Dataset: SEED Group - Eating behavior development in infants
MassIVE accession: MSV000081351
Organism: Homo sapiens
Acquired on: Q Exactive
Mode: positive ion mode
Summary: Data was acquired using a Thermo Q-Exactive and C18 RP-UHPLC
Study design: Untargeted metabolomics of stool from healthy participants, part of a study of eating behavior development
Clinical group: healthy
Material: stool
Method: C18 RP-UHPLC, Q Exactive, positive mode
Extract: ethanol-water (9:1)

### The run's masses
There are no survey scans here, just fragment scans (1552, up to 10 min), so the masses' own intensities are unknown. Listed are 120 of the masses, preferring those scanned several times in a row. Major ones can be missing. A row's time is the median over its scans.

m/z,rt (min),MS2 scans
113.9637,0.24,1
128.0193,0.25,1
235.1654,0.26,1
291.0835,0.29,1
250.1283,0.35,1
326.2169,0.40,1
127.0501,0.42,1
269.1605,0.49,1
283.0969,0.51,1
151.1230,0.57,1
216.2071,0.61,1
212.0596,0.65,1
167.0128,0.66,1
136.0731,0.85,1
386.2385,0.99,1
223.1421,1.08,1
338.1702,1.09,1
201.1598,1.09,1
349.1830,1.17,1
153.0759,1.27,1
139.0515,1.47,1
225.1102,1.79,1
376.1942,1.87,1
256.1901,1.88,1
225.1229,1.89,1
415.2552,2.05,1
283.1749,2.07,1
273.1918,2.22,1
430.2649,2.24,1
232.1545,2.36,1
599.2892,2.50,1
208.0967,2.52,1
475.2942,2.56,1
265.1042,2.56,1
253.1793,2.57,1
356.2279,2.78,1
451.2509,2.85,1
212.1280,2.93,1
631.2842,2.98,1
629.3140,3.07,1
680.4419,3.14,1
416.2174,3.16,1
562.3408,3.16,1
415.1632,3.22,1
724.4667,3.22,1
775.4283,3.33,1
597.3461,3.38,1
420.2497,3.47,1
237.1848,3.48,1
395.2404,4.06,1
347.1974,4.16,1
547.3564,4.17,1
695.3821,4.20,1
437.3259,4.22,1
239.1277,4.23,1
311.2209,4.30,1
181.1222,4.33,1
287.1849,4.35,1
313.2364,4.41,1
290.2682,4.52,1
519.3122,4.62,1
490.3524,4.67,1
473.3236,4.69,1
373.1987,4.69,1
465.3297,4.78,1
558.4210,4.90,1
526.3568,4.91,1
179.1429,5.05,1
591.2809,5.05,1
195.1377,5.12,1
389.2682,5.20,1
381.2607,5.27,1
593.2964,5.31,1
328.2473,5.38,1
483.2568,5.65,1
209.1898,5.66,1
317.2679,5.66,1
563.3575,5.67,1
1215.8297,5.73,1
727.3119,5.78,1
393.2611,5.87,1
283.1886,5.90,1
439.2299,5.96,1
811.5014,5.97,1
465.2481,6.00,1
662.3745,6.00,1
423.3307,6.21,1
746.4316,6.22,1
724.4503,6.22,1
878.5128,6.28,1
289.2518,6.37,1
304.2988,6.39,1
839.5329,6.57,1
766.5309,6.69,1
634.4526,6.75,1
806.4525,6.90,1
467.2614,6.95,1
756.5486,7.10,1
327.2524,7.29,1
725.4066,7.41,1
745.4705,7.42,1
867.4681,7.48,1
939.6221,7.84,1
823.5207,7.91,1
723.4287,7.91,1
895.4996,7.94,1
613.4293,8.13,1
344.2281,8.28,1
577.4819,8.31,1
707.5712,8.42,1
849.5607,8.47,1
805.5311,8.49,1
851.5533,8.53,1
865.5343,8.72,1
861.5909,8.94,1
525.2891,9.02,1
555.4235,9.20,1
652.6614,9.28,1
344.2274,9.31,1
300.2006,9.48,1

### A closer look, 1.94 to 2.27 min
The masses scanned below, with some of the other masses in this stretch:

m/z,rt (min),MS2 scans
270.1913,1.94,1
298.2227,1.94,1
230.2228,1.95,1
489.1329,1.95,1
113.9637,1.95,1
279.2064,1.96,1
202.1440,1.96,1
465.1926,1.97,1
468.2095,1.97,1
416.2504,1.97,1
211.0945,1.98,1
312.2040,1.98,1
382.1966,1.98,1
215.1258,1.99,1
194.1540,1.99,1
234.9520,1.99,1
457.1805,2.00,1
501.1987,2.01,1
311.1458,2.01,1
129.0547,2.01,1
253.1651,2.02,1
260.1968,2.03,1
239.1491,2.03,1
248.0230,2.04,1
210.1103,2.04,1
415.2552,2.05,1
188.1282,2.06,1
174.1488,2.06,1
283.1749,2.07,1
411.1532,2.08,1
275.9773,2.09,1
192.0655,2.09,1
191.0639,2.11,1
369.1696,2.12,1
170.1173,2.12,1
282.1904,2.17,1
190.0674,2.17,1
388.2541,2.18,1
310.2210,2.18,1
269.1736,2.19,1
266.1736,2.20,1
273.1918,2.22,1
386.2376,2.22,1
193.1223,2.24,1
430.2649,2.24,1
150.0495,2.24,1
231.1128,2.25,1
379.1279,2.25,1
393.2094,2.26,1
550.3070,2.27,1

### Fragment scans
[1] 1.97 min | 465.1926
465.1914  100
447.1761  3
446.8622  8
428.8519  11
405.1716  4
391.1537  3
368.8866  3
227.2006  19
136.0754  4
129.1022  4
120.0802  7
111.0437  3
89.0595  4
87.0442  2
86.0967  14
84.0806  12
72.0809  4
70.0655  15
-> Mass differences fit C2H4O2 to 405.1716. Small ions: 120.0802 C8H10N+, 86.0967 C5H12N+, 84.0806 C5H10N+, 72.0809 C4H10N+, 70.0655 C4H8N+.

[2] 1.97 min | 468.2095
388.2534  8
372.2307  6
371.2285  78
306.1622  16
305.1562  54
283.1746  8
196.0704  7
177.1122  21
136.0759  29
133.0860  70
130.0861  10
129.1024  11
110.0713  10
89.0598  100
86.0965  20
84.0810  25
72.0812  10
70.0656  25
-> Tentative composition C16H38NO12S+. A better scan would help confirm this.

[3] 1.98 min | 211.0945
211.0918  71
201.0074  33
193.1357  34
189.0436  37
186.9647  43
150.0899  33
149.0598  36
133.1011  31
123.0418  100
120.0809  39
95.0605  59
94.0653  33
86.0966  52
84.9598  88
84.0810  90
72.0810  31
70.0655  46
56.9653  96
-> Small ions: 120.0809 C8H10N+, 95.0605 C5H7N2+, 94.0653 C6H8N+, 72.0810 C4H10N+, 70.0655 C4H8N+.

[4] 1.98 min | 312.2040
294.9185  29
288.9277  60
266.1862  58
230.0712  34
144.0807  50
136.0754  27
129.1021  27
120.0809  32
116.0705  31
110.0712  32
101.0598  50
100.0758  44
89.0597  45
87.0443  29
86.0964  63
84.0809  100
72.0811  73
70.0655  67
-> Small ions: 144.0807 C10H10N+, 86.0964 C5H12N+, 84.0809 C5H10N+, 72.0811 C4H10N+, 70.0655 C4H8N+.

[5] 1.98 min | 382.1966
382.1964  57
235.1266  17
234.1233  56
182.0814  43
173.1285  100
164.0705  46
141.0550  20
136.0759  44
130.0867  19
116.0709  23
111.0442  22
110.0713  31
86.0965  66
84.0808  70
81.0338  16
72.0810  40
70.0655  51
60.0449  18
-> Tentative composition C18H28N3O6+.
Possible structures for C18H27N3O6 [M+H]+ (probability):
Ser-Ile-Tyr, CCC(C)C(NC(=O)C(N)CO)C(=O)NC(Cc1ccc(O)cc1)C(=O)O 0.14
Ser-Leu-Tyr, CC(C)CC(NC(=O)C(N)CO)C(=O)NC(Cc1ccc(O)cc1)C(=O)O 0.08
Val-Thr-Tyr, CC(C)C(N)C(=O)NC(C(=O)NC(Cc1ccc(O)cc1)C(=O)O)C(C)O 0.04
not listed 0.74

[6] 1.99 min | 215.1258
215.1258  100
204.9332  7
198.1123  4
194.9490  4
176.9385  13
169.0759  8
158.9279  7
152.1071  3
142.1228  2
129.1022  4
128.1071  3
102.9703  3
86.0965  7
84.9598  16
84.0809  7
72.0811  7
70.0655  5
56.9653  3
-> Reads as inorganic or metal-containing ion. A better scan would help confirm this.

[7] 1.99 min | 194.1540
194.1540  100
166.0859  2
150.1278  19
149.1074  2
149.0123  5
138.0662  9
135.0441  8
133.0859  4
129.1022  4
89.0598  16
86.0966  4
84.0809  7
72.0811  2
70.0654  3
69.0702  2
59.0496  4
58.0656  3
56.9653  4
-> Fragments: 150.1278 C10H16N+, 86.0966 C5H12N+, 84.0809 C5H10N+, 59.0496 C3H7O+. Tentative composition C12H20NO+.

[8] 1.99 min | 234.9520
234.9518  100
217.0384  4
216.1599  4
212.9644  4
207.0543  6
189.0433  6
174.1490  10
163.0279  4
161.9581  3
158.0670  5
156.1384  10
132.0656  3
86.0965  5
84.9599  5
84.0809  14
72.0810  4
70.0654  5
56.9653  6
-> No confident match or formula.

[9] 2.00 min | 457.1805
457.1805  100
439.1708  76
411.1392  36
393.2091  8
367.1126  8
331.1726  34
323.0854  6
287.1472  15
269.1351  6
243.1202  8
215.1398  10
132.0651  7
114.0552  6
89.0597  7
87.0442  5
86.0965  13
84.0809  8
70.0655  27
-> Candidate ion formulas, none certain: C20H29N2O10+, score 0.69. If right, neutral C20H28N2O10, [M+H]+. Mass differences fit H2O to 439.1708, C2H6O to 411.1392. Small ions: 132.0651 C5H10NO3+, 89.0597 C4H9O2+, 86.0965 C5H12N+, 84.0809 C5H10N+, 70.0655 C4H8N+.

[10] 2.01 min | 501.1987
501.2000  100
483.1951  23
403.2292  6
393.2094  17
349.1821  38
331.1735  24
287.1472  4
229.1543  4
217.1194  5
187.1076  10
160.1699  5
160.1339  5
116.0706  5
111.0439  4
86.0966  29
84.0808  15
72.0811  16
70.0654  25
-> Small ions: 116.0706 C5H10NO2+, 86.0966 C5H12N+, 84.0808 C5H10N+, 72.0811 C4H10N+, 70.0654 C4H8N+.

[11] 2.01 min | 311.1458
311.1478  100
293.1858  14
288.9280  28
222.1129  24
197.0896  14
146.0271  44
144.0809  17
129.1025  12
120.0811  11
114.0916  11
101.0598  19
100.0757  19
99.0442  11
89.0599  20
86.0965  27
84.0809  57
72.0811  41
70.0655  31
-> Tentative composition C12H19N6O4+. The call may need more than this one scan.

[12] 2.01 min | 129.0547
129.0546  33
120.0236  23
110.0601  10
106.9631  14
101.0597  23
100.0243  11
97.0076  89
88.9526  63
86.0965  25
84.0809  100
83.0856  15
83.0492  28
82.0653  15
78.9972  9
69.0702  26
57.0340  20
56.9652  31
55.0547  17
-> Mass differences fit CO to 101.0597, CH2O2 to 83.0492, C2H2O3 to 55.0547. Small ions: 69.0702 C5H9+, 57.0340 C3H5O+, 55.0547 C4H7+.

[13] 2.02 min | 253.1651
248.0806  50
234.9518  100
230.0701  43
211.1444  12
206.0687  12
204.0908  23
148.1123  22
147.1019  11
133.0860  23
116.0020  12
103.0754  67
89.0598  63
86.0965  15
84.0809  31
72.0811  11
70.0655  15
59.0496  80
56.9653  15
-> Small ions: 148.1123 C10H14N+, 89.0598 C4H9O2+, 84.0809 C5H10N+, 70.0655 C4H8N+, 59.0496 C3H7O+.

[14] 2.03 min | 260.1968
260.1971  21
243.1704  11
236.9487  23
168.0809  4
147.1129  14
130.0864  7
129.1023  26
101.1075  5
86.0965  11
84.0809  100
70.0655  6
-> [M+H]+ of C12H25N3O3. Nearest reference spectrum H-Lys-Leu-OH, CC(C)CC(NC(=O)C(N)CCCCN)C(=O)O; the fit is partial, so an isomer is as likely. The isomer Lysyl-Isoleucine (CCC(C)C(NC(=O)C(N)CCCCN)C(=O)O) fits about as well.

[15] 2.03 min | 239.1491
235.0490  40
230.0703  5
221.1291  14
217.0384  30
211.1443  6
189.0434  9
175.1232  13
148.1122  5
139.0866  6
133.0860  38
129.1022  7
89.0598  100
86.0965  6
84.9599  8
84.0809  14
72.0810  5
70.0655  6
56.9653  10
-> Small ions: 89.0598 C4H9O2+, 86.0965 C5H12N+, 84.0809 C5H10N+, 72.0810 C4H10N+, 70.0655 C4H8N+.

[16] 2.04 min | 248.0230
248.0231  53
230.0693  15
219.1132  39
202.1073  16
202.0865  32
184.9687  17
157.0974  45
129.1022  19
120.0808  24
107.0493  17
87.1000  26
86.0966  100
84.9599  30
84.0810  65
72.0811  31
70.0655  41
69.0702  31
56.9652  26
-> Small ions: 107.0493 C7H7O+, 70.0655 C4H8N+, 69.0702 C5H9+.

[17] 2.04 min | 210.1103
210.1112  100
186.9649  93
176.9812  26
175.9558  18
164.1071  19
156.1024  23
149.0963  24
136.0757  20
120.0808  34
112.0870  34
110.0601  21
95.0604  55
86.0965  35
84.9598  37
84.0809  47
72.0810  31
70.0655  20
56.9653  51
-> Small ions: 156.1024 C8H14NO2+, 86.0965 C5H12N+, 84.0809 C5H10N+, 72.0810 C4H10N+, 70.0655 C4H8N+.

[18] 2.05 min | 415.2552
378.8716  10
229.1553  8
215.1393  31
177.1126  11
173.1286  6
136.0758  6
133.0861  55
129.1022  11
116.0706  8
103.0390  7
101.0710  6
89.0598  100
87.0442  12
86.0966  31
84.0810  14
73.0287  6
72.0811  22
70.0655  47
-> Small ions: 89.0598 C4H9O2+, 86.0966 C5H12N+, 84.0810 C5H10N+, 72.0811 C4H10N+, 70.0655 C4H8N+.

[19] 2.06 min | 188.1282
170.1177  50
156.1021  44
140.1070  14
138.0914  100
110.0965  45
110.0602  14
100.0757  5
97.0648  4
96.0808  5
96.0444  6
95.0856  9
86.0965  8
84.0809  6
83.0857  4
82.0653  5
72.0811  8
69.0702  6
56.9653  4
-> Ion C9H18NO3+, likely [M+H]+ of C9H17NO3; structure open.

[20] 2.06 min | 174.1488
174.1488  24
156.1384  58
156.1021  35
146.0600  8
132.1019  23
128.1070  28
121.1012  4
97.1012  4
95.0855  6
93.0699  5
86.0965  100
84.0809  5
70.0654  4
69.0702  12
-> Ion C9H20NO2+, likely [M+H]+ of C9H19NO2; structure open.

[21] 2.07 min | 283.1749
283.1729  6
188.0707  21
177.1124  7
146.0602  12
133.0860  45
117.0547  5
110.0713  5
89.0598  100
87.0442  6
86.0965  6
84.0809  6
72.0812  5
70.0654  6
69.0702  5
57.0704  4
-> Peaks explained: 177.1124 C8H17O4+, 89.0598 C4H9O2+. [M+H]+ of C12H26O7; best candidate, uncertain: Hexaethylene glycol, OCCOCCOCCOCCOCCOCCO.
Possible structures for C12H26O7 [M+H]+ (probability):
Hexaethylene glycol, OCCOCCOCCOCCOCCOCCO 0.56
not listed 0.44

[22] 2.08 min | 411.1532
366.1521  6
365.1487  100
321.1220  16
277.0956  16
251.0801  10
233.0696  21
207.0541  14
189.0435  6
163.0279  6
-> Candidate ion formulas, none certain: C14H27N4O8S+, score 0.13. Mass differences fit CH2O2 to 365.1487.

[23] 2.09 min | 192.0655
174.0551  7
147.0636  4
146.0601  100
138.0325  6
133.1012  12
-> [M+H]+ of C10H9NO3; best candidate, uncertain: 5-hydroxyindole-3-acetic acid, O=C(O)Cc1c[nH]c2ccc(O)cc12.
Possible structures for C10H9NO3 [M+H]+ (probability):
5-hydroxyindole-3-acetic acid, O=C(O)Cc1c[nH]c2ccc(O)cc12 0.54
(2-oxo-2,3-dihydro-1H-indol-3-yl)acetic acid, O=C(O)CC1C(O)=Nc2ccccc21 0.07
not listed 0.39

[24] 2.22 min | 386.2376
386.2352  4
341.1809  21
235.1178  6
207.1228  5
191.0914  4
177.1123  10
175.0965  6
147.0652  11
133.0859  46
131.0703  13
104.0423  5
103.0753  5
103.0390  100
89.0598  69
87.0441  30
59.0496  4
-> Ion C16H36NO9+, likely [M+NH4]+ of C16H32O9; structure open.
Possible structures for C16H32O9 [M+NH4]+ (probability):
CCOC(=O)COCCOCCOCCOCCOCCOCCO 0.14
not listed 0.86

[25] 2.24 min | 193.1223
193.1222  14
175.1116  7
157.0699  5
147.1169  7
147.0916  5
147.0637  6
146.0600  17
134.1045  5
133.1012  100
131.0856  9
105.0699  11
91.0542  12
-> Fragment formulas: 131.0856 C10H11+, 105.0699 C8H9+, 91.0542 C7H7+. Ion C12H17O2+, likely [M+H]+ of C12H16O2; structure open.

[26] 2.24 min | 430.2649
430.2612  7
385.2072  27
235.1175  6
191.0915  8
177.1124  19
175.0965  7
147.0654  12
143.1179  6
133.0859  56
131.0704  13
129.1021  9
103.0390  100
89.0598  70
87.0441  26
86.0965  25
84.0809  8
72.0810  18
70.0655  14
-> Composition C18H40NO10+; not identified further.

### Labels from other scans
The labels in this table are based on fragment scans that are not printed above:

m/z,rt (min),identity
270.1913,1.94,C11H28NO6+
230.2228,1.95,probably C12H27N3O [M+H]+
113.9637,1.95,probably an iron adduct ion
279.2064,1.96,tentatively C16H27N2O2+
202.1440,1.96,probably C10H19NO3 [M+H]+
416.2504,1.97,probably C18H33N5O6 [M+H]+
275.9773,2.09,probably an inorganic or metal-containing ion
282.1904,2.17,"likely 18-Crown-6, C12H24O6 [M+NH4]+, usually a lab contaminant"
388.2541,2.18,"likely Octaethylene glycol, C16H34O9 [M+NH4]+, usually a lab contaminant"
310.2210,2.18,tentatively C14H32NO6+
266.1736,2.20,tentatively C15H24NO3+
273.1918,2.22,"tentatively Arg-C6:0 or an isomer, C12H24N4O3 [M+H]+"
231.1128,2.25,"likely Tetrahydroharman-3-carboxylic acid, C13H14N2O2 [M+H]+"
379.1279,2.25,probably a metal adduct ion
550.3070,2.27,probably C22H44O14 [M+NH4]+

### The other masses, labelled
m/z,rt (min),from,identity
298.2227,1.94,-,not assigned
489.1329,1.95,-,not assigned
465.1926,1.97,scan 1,not assigned
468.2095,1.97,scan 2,tentatively C16H38NO12S+
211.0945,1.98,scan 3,not assigned
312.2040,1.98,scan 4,not assigned
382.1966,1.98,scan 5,tentatively C18H28N3O6+
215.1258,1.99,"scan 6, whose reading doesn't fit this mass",not assigned
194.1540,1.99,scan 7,tentatively C12H20NO+
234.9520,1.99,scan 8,not assigned
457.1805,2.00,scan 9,not assigned
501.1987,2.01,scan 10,not assigned
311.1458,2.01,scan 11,tentatively C12H19N6O4+
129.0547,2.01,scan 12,not assigned
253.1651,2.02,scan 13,not assigned
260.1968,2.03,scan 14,"tentatively H-Lys-Leu-OH or an isomer, C12H25N3O3 [M+H]+"
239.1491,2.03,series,"likely a PEG-type polymer or detergent, one of a series with steps of C2H4O"
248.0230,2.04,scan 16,not assigned
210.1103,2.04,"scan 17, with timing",probably [M+Na]+ of the molecule that gives 188.1282 (C9H17NO3)
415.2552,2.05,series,"likely a PEG-type polymer or detergent, one of a series with steps of C2H4O"
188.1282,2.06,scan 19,probably C9H17NO3 [M+H]+
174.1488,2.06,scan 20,probably C9H19NO2 [M+H]+
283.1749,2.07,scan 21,"tentatively Hexaethylene glycol, C12H26O7 [M+H]+, usually a lab contaminant"
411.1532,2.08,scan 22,not assigned
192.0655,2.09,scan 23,"tentatively 5-hydroxyindole-3-acetic acid, C10H9NO3 [M+H]+"
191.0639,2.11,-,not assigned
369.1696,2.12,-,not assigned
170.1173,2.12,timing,probably [M+H-H2O]+ of the molecule that gives 188.1282 (C9H17NO3)
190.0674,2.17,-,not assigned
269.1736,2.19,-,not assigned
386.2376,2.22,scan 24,probably C16H32O9 [M+NH4]+
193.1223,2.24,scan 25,probably C12H16O2 [M+H]+
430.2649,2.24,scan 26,C18H40NO10+
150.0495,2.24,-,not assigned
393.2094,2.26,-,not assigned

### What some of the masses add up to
- At 2.06 min, 3 masses probably come from one molecule, C9H17NO3: 188.1282 [M+H]+, 210.1103 [M+Na]+ and 170.1173 [M+H-H2O]+.